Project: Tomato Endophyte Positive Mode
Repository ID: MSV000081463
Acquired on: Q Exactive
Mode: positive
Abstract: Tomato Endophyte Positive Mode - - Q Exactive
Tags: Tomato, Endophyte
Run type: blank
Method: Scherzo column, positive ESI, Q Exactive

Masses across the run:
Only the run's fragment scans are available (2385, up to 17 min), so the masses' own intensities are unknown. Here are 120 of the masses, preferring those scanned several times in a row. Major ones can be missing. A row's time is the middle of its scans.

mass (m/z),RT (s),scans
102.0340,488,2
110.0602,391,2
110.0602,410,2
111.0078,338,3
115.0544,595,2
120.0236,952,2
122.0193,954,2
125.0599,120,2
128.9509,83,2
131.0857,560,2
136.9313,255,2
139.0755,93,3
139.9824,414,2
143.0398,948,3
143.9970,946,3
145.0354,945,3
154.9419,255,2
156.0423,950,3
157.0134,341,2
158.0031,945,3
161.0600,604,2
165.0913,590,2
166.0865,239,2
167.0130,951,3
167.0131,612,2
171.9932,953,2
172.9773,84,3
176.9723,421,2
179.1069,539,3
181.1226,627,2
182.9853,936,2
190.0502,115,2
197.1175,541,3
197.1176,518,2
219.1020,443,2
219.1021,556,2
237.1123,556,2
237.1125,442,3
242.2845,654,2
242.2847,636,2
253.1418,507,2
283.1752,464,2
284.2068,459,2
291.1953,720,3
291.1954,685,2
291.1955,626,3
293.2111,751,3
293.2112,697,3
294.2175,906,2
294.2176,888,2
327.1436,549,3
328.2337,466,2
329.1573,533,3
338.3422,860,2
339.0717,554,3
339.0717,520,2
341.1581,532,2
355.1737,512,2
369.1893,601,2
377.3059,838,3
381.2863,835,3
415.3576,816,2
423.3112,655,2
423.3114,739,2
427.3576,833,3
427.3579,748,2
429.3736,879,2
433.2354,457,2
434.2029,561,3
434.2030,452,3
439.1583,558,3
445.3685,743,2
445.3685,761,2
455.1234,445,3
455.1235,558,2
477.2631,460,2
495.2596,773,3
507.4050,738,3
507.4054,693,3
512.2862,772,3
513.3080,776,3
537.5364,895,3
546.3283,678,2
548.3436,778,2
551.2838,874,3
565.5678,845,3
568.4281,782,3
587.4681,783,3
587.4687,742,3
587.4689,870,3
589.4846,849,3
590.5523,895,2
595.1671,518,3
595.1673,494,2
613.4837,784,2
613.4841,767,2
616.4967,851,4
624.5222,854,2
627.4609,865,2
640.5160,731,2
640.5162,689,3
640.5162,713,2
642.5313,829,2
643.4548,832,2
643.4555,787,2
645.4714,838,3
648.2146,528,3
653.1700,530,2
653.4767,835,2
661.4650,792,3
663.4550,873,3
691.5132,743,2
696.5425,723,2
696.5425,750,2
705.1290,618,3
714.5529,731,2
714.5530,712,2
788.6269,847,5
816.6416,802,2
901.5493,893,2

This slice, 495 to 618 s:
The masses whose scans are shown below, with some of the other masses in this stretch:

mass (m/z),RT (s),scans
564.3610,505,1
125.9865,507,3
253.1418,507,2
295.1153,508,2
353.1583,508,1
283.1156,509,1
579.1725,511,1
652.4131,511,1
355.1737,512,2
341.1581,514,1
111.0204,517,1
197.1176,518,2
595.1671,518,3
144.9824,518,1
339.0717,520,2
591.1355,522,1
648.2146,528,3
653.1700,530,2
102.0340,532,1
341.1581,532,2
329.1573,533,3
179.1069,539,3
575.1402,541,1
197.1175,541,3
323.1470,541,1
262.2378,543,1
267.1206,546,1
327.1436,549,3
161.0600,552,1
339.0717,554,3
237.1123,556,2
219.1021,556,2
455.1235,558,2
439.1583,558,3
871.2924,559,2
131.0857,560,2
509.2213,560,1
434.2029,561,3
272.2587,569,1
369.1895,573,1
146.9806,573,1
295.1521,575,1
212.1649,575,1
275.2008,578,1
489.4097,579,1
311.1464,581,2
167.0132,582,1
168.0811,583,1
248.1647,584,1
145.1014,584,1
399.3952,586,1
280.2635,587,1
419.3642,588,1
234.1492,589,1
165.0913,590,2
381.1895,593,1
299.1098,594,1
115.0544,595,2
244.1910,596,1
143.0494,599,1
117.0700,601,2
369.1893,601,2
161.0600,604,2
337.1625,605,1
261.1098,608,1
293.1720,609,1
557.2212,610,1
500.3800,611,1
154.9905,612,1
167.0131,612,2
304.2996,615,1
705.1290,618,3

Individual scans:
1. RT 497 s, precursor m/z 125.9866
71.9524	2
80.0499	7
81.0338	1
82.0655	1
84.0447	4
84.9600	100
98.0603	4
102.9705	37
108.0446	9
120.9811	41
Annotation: Likely calcium adduct ion: CaC3H4NO2+. Estimated probability 0.65.

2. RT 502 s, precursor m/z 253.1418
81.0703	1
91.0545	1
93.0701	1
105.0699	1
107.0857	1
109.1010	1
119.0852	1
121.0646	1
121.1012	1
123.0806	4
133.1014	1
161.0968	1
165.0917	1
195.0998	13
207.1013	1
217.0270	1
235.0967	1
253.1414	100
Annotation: Ion formula probably C12H22NaO4+. Estimated probability 0.55.
Peak assignments:
- 253.1414 C12H22NaO4+ (precursor)
- 195.0998 C9H16NaO3+
- 165.0917 C10H13O2+
- 161.0968 C11H13O+
- 133.1014 C10H13+
- 123.0806 C8H11O+
- 121.1012 C9H13+
- 121.0646 C8H9O+
- 119.0852 C9H11+
- 109.1010 C8H13+
- 107.0857 C8H11+
- 105.0699 C8H9+
- 93.0701 C7H9+
- 91.0545 C7H7+
- 81.0703 C6H9+

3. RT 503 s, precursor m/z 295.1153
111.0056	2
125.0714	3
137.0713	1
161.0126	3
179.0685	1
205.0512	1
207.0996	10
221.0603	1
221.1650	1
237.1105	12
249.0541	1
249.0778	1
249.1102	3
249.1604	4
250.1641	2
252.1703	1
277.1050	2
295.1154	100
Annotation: Ion formula probably C13H20NaO6+. This scan alone may not settle the call. Estimated probability 0.78.
Peak assignments:
- 295.1154 C13H20NaO6+ (precursor)
- 277.1050 C13H18NaO5+
- 249.1102 C12H18NaO4+
- 237.1105 C11H18NaO4+
- 207.0996 C10H16NaO3+
- 179.0685 C8H12NaO3+
- 111.0056 C3H4NaO3+

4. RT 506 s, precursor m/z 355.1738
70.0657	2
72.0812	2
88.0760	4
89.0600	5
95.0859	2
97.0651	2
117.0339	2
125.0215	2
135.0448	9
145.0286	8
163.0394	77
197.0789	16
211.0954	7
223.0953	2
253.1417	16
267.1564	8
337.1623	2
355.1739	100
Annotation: Likely formula C16H28O7 ([M+Na]+, ion C16H28NaO7+). This scan alone may not settle the call. Estimated probability 0.87.
Peak assignments:
- 355.1739 C16H28NaO7+ (precursor)
- 267.1564 C13H24NaO4+
- 253.1417 C12H22NaO4+
- 211.0954 C9H16NaO4+
- 197.0789 C8H14NaO4+
- 163.0394 C9H7O3+
- 145.0286 C9H5O2+
- 135.0448 C8H7O2+
- 89.0600 C4H9O2+

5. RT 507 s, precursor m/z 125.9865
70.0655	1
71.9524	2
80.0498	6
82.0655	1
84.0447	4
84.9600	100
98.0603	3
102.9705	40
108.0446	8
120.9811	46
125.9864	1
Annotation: Likely calcium adduct ion: CaC3H4NO2+. Estimated probability 0.65.

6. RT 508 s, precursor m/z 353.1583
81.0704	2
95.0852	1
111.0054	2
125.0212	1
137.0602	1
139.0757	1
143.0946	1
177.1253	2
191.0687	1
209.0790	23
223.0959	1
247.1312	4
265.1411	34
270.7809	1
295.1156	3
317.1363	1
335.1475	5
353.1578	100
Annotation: Likely formula C16H26O7 ([M+Na]+, ion C16H26NaO7+). Estimated probability 0.82.
Peak assignments:
- 353.1578 C16H26NaO7+ (precursor)
- 335.1475 C16H24NaO6+
- 295.1156 C13H20NaO6+
- 265.1411 C13H22NaO4+
- 247.1312 C13H20NaO3+
- 209.0790 C9H14NaO4+
- 191.0687 C9H12NaO3+
- 177.1253 C10H18NaO+
- 125.0212 C4H6NaO3+
- 111.0054 C3H4NaO3+
- 81.0704 C6H9+

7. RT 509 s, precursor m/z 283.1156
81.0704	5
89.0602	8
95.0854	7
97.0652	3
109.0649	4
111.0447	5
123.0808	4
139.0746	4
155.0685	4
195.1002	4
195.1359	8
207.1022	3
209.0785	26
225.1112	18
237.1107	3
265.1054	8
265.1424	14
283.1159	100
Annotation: Likely formula C12H20O6 ([M+Na]+, ion C12H20NaO6+). Estimated probability 0.75.
Peak assignments:
- 283.1159 C12H20NaO6+ (precursor)
- 265.1054 C12H18NaO5+
- 237.1107 C11H18NaO4+
- 225.1112 C10H18NaO4+
- 209.0785 C9H14NaO4+
- 207.1022 C12H15O3+
- 195.1359 C10H20NaO2+
- 195.1002 C9H16NaO3+
- 155.0685 C6H12NaO3+
- 139.0746 C8H11O2+
- 123.0808 C8H11O+
- 111.0447 C6H7O2+
- 109.0649 C7H9O+
- 97.0652 C6H9O+
- 95.0854 C7H11+
- 89.0602 C4H9O2+
- 81.0704 C6H9+

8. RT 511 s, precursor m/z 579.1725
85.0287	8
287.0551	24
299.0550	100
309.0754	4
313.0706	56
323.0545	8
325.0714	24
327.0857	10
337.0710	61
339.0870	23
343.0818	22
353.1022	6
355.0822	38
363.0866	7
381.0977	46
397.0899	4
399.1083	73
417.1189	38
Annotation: Likely formula C27H30O14 ([M+H]+, ion C27H31O14+). Estimated probability 0.98.
Peak assignments:
- 417.1189 C21H21O9+
- 399.1083 C21H19O8+
- 381.0977 C21H17O7+
- 355.0822 C19H15O7+
- 353.1022 C20H17O6+
- 343.0818 C18H15O7+
- 339.0870 C19H15O6+
- 337.0710 C19H13O6+
- 327.0857 C18H15O6+
- 325.0714 C18H13O6+
- 323.0545 C18H11O6+
- 313.0706 C17H13O6+
- 309.0754 C18H13O5+
- 299.0550 C16H11O6+
- 287.0551 C15H11O6+
- 85.0287 C4H5O2+

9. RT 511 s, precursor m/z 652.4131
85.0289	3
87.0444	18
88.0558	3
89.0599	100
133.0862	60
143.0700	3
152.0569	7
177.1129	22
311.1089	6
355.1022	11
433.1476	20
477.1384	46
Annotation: [M+NH4]+ of C28H58O15; best candidate, uncertain: HO-PEG14-OH, OCCOCCOCCOCCOCCOCCOCCOCCOCCOCCOCCOCCOCCOCCO. Estimated probability 0.60. Likely class: Organooxygen compounds.
Ranked candidates for C28H58O15 [M+NH4]+:
- HO-PEG14-OH, OCCOCCOCCOCCOCCOCCOCCOCCOCCOCCOCCOCCOCCOCCO: 0.60
- not listed: 0.40
Peak assignments:
- 177.1129 C8H17O4+
- 133.0862 C6H13O3+
- 89.0599 C4H9O2+
- 87.0444 C4H7O2+

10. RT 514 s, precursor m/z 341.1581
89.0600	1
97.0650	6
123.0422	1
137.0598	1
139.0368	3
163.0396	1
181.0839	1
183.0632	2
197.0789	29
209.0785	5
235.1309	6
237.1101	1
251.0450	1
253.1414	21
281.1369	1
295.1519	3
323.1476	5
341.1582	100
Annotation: Ion formula probably C15H26NaO7+. Estimated probability 0.72.
Peak assignments:
- 341.1582 C15H26NaO7+ (precursor)
- 323.1476 C15H24NaO6+
- 295.1519 C14H24NaO5+
- 253.1414 C12H22NaO4+
- 235.1309 C12H20NaO3+
- 209.0785 C9H14NaO4+
- 197.0789 C8H14NaO4+
- 183.0632 C7H12NaO4+
- 163.0396 C9H7O3+
- 139.0368 C5H8NaO3+
- 137.0598 C8H9O2+
- 123.0422 C5H8NaO2+
- 97.0650 C6H9O+

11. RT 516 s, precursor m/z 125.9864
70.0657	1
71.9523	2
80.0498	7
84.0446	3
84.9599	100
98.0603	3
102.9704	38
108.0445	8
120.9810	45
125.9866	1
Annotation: Likely calcium adduct ion: CaC3H4NO2+. Estimated probability 0.65.

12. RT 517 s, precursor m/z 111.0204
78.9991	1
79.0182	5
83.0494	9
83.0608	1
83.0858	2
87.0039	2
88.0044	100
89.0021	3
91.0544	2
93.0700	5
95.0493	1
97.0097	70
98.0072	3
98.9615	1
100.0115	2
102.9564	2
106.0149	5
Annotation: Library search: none. Formula: undetermined.

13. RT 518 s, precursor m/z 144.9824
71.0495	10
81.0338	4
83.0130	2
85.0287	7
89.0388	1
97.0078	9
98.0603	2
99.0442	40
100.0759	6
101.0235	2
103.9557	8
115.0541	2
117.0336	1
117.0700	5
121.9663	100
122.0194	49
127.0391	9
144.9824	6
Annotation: Reads as inorganic or metal-containing ion. This scan alone may not settle the call. Estimated probability 0.78.

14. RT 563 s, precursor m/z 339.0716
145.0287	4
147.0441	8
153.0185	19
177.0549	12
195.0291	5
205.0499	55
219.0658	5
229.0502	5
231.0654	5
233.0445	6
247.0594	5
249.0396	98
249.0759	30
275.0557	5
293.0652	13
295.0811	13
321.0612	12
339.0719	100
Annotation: Likely formula C15H14O9 ([M+H]+, ion C15H15O9+). Estimated probability 0.98.
Peak assignments:
- 339.0719 C15H15O9+ (precursor)
- 321.0612 C15H13O8+
- 295.0811 C14H15O7+
- 293.0652 C14H13O7+
- 275.0557 C14H11O6+
- 249.0759 C13H13O5+
- 249.0396 C12H9O6+
- 247.0594 C13H11O5+
- 233.0445 C12H9O5+
- 231.0654 C13H11O4+
- 229.0502 C13H9O4+
- 219.0658 C12H11O4+
- 205.0499 C11H9O4+
- 195.0291 C9H7O5+
- 177.0549 C10H9O3+
- 153.0185 C7H5O4+
- 147.0441 C9H7O2+
- 145.0287 C9H5O2+

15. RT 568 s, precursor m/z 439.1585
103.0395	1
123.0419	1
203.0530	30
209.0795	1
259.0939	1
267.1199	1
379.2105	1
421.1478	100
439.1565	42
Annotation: Ion formula probably C19H28NaO10+. Estimated probability 0.65.
Peak assignments:
- 439.1565 C19H28NaO10+ (precursor)
- 421.1478 C19H26NaO9+
- 203.0530 C6H12NaO6+

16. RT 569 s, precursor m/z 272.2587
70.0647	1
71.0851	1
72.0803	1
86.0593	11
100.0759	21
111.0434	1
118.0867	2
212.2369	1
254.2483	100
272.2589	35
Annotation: Likely formula C16H33NO2 ([M+H]+, ion C16H34NO2+). Estimated probability 0.81.
Ranked candidates for C16H33NO2 [M+H]+:
- CCCCCCCCCCCCN1CCOC(O)C1 (in silico): 0.11
- not listed: 0.89
Peak assignments:
- 272.2589 C16H34NO2+ (precursor)
- 254.2483 C16H32NO+
- 100.0759 C5H10NO+
- 86.0593 C4H8NO+

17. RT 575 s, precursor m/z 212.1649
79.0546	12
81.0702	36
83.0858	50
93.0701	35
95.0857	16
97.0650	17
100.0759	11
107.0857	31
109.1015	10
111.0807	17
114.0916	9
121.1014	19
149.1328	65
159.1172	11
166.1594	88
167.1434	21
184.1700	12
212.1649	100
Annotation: Composition C12H22NO2+; not identified further. Estimated probability 1.00.
Ranked candidates:
- azacyclotridecane-2,13-dione, O=C1CCCCCCCCCCC(=O)N1 as [M+H]+: 0.16
- 12-amino-12-oxododecanoic acid, NC(=O)CCCCCCCCCCC(=O)O as [M+H-H2O]+ (in silico): 0.09
- not listed: 0.75
Peak assignments:
- 212.1649 C12H22NO2+ (precursor)
- 184.1700 C11H22NO+
- 167.1434 C11H19O+
- 166.1594 C11H20N+
- 159.1172 C12H15+
- 149.1328 C11H17+
- 121.1014 C9H13+
- 114.0916 C6H12NO+
- 111.0807 C7H11O+
- 109.1015 C8H13+
- 107.0857 C8H11+
- 100.0759 C5H10NO+
- 97.0650 C6H9O+
- 95.0857 C7H11+
- 93.0701 C7H9+
- 83.0858 C6H11+
- 81.0702 C6H9+
- 79.0546 C6H7+

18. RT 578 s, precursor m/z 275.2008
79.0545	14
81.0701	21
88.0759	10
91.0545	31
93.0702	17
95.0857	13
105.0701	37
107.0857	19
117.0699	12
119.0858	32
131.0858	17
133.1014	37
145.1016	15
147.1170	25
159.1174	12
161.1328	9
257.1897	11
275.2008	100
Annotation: [M+H-H2O]+ of FA 18:4+1O (C18H28O3); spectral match. C(CCCCC1C=CC(=O)C1CC=CCC)CCC(=O)O The spectrum does not separate it from FA 18:4;O.
Peak assignments:
- 275.2008 C18H27O2+ (precursor)
- 257.1897 C18H25O+
- 161.1328 C12H17+
- 159.1174 C12H15+
- 147.1170 C11H15+
- 145.1016 C11H13+
- 133.1014 C10H13+
- 131.0858 C10H11+
- 119.0858 C9H11+
- 117.0699 C9H9+
- 107.0857 C8H11+
- 105.0701 C8H9+
- 95.0857 C7H11+
- 93.0702 C7H9+
- 91.0545 C7H7+
- 81.0701 C6H9+
- 79.0545 C6H7+

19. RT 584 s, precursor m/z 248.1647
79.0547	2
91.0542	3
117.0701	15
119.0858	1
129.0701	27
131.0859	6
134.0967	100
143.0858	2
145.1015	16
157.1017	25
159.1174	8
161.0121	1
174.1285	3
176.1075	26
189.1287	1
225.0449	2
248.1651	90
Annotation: Likely formula C15H21NO2 ([M+H]+, ion C15H22NO2+). Estimated probability 0.75.
Peak assignments:
- 248.1651 C15H22NO2+ (precursor)
- 176.1075 C11H14NO+
- 159.1174 C12H15+
- 157.1017 C12H13+
- 145.1015 C11H13+
- 134.0967 C9H12N+
- 131.0859 C10H11+
- 129.0701 C10H9+
- 117.0701 C9H9+

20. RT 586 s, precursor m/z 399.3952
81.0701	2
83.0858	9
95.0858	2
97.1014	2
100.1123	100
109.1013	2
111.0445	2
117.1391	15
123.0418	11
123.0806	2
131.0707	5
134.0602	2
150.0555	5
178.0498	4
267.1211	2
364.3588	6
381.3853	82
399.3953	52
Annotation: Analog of 3-hydroxyoctadecanoyl amylamine (CCCCCCCCCCCCCCCC(O)CC(=O)NCCCCC); mass difference +29.0265, +CH3N. So [M+H]+ of C24H50N2O2. The scaffold is a hypothesis.
Peak assignments:
- 399.3953 C24H51N2O2+ (precursor)
- 381.3853 C24H49N2O+
- 117.1391 C6H17N2+
- 109.1013 C8H13+
- 100.1123 C6H14N+
- 97.1014 C7H13+
- 95.0858 C7H11+
- 83.0858 C6H11+
- 81.0701 C6H9+

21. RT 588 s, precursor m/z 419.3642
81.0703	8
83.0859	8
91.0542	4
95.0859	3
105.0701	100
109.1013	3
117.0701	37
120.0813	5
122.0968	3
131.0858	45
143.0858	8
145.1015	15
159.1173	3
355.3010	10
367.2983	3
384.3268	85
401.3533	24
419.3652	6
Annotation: Likely formula C26H46N2O2 ([M+H]+, ion C26H47N2O2+). Estimated probability 0.85.
Peak assignments:
- 419.3652 C26H47N2O2+ (precursor)
- 401.3533 C26H45N2O+
- 384.3268 C26H42NO+
- 355.3010 C25H39O+
- 145.1015 C11H13+
- 143.0858 C11H11+
- 131.0858 C10H11+
- 120.0813 C8H10N+
- 117.0701 C9H9+
- 105.0701 C8H9+
- 91.0542 C7H7+
- 83.0859 C6H11+
- 81.0703 C6H9+

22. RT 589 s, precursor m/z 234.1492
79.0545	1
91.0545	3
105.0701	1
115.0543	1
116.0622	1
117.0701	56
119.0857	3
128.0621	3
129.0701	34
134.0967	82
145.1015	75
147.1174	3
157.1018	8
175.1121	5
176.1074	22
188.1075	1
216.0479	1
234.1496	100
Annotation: Composition C14H20NO2+; not identified further. Estimated probability 0.96.
Peak assignments:
- 234.1496 C14H20NO2+ (precursor)
- 176.1074 C11H14NO+
- 175.1121 C12H15O+
- 157.1018 C12H13+
- 145.1015 C11H13+
- 134.0967 C9H12N+
- 129.0701 C10H9+
- 117.0701 C9H9+

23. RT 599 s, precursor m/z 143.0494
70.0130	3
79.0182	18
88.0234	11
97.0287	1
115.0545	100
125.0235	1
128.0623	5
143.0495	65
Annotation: Composition C10H7O+; not identified further. Estimated probability 0.94.
Peak assignments:
- 143.0495 C10H7O+ (precursor)
- 115.0545 C9H7+
- 79.0182 C5H3O+

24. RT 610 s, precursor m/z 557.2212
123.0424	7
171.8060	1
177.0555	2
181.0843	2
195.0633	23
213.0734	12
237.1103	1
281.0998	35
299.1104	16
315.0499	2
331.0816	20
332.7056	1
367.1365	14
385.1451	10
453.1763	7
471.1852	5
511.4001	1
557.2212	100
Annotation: Likely CC(O)CC(=O)OC(C)CC(=O)OC(C)CC(=O)OC(C)CC(=O)OC(C)CC(=O)OC(C)CC(=O)O (C24H38O13, [M+Na]+). Estimated probability 0.78.
Ranked candidates for C24H38O13 [M+Na]+:
- CC(O)CC(=O)OC(C)CC(=O)OC(C)CC(=O)OC(C)CC(=O)OC(C)CC(=O)OC(C)CC(=O)O: 0.78
- not listed: 0.22
Peak assignments:
- 557.2212 C24H38NaO13+ (precursor)
- 453.1763 C22H29O10+
- 367.1365 C16H24NaO8+
- 299.1104 C12H20NaO7+
- 281.0998 C12H18NaO6+
- 213.0734 C8H14NaO5+
- 195.0633 C8H12NaO4+
- 181.0843 C8H14NaO3+
- 177.0555 C10H9O3+
- 123.0424 C5H8NaO2+

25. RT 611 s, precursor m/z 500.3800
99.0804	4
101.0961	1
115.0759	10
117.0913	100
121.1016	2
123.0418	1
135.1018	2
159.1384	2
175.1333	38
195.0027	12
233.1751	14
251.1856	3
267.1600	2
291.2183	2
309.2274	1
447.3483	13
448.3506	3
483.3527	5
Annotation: Likely PPG (8), CC(O)COC(C)COC(C)COC(C)COC(C)COC(C)COC(C)COC(C)CO (C24H50O9, [M+NH4]+). Estimated probability 0.76.
Ranked candidates for C24H50O9 [M+NH4]+:
- PPG (8), CC(O)COC(C)COC(C)COC(C)COC(C)COC(C)COC(C)COC(C)CO: 0.76
- OCCCOCCCOCCCOCCCOCCCOCCCOCCCOCCCO: 0.05
- CC(O)COC(C)COC(C)COC(C)COCC(C)OCC(C)OCC(C)OCC(C)O: 0.04
- not listed: 0.15
Peak assignments:
- 483.3527 C24H51O9+
- 233.1751 C12H25O4+
- 175.1333 C9H19O3+
- 117.0913 C6H13O2+
- 115.0759 C6H11O2+

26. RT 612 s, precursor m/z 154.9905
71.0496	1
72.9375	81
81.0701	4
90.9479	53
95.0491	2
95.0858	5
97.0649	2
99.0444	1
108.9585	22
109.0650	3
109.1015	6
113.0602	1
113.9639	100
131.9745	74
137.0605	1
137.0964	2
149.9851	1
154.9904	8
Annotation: Reads as inorganic or metal-containing ion. Estimated probability 0.80.

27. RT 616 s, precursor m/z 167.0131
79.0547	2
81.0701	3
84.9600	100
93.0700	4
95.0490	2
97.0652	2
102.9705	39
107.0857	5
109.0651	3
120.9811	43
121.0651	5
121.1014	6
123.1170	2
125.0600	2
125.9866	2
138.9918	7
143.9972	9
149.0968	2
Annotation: Reads as inorganic or metal-containing ion. Estimated probability 0.80.

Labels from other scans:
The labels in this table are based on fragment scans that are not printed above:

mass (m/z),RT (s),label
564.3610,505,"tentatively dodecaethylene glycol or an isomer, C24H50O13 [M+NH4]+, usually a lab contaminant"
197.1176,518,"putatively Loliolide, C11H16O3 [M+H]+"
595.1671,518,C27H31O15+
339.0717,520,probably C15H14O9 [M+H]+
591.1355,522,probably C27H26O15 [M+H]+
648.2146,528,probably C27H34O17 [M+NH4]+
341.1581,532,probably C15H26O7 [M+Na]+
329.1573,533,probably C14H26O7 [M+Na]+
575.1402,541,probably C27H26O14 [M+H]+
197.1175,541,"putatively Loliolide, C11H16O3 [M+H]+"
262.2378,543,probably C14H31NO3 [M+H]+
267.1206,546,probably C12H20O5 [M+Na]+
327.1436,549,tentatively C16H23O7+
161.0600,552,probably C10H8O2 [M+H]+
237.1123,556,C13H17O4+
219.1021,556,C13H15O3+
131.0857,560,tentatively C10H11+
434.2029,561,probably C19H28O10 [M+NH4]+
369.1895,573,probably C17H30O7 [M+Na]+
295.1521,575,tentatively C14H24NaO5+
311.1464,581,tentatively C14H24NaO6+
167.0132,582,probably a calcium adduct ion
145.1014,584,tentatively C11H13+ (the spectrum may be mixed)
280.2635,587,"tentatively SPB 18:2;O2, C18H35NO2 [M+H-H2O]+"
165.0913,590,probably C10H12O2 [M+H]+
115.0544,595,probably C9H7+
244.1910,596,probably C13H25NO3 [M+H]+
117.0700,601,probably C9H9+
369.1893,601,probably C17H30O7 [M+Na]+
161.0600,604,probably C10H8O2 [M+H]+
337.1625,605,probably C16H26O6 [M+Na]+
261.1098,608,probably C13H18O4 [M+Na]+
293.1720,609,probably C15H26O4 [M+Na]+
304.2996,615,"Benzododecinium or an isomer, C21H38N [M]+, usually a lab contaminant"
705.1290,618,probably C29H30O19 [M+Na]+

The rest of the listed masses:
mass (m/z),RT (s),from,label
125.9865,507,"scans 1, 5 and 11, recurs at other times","probably a calcium adduct ion (perhaps background, or a peak's tail)"
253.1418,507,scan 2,tentatively C12H22NaO4+
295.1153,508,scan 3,tentatively C13H20NaO6+
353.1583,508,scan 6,probably C16H26O7 [M+Na]+
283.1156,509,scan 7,probably C12H20O6 [M+Na]+
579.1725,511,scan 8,probably C27H30O14 [M+H]+
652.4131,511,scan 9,"tentatively HO-PEG14-OH, C28H58O15 [M+NH4]+, usually a lab contaminant"
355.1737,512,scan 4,probably C16H28O7 [M+Na]+
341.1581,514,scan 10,tentatively C15H26NaO7+
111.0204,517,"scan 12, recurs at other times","unknown (perhaps background, or a peak's tail)"
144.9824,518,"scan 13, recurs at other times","probably an inorganic or metal-containing ion (perhaps background, or a peak's tail)"
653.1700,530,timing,probably [M+Na]+ of the molecule that gives 648.2146 (C27H34O17)
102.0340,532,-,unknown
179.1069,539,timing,probably [M+H-H2O]+ of the molecule that gives 197.1175 (putatively Loliolide)
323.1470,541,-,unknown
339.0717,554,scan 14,probably C15H14O9 [M+H]+
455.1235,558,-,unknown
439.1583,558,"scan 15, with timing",probably [M+Na]+ of the molecule that gives 434.2029 (C19H28O10)
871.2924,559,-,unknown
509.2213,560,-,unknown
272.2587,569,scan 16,probably C16H33NO2 [M+H]+
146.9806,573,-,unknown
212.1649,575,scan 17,C12H22NO2+
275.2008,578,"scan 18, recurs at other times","putatively FA 18:4+1O or an isomer, C18H28O3 [M+H-H2O]+ (perhaps background, or a peak's tail)"
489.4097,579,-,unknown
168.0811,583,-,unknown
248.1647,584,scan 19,probably C15H21NO2 [M+H]+
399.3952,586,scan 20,probably C24H50N2O2 [M+H]+
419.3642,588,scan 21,probably C26H46N2O2 [M+H]+
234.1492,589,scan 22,C14H20NO2+
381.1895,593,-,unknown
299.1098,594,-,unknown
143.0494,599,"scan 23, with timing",probably [M+H-H2O]+ of the molecule that gives 161.0600 (C10H8O2)
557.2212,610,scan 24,"likely CC(O)CC(=O)OC(C)CC(=O)OC(C)CC(=O)OC(C)CC(=O)OC(C)CC(=O)OC(C)CC(=O)O, C24H38O13 [M+Na]+, usually a lab contaminant"
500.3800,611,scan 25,"likely PPG (8), C24H50O9 [M+NH4]+, usually a lab contaminant"
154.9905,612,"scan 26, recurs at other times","probably an inorganic or metal-containing ion (perhaps background, or a peak's tail)"
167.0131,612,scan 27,probably an inorganic or metal-containing ion

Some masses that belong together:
- At 528 s, 2 masses probably come from one molecule, C27H34O17: 648.2146 [M+NH4]+ and 653.1700 [M+Na]+.
- At 541 s, 2 masses probably come from one molecule, putatively Loliolide (C11H16O3): 197.1175 [M+H]+ and 179.1069 [M+H-H2O]+.
- At 561 s, 2 masses probably come from one molecule, C19H28O10: 434.2029 [M+NH4]+ and 439.1583 [M+Na]+.
- At 604 s, 2 masses probably come from one molecule, C10H8O2: 161.0600 [M+H]+ and 143.0494 [M+H-H2O]+.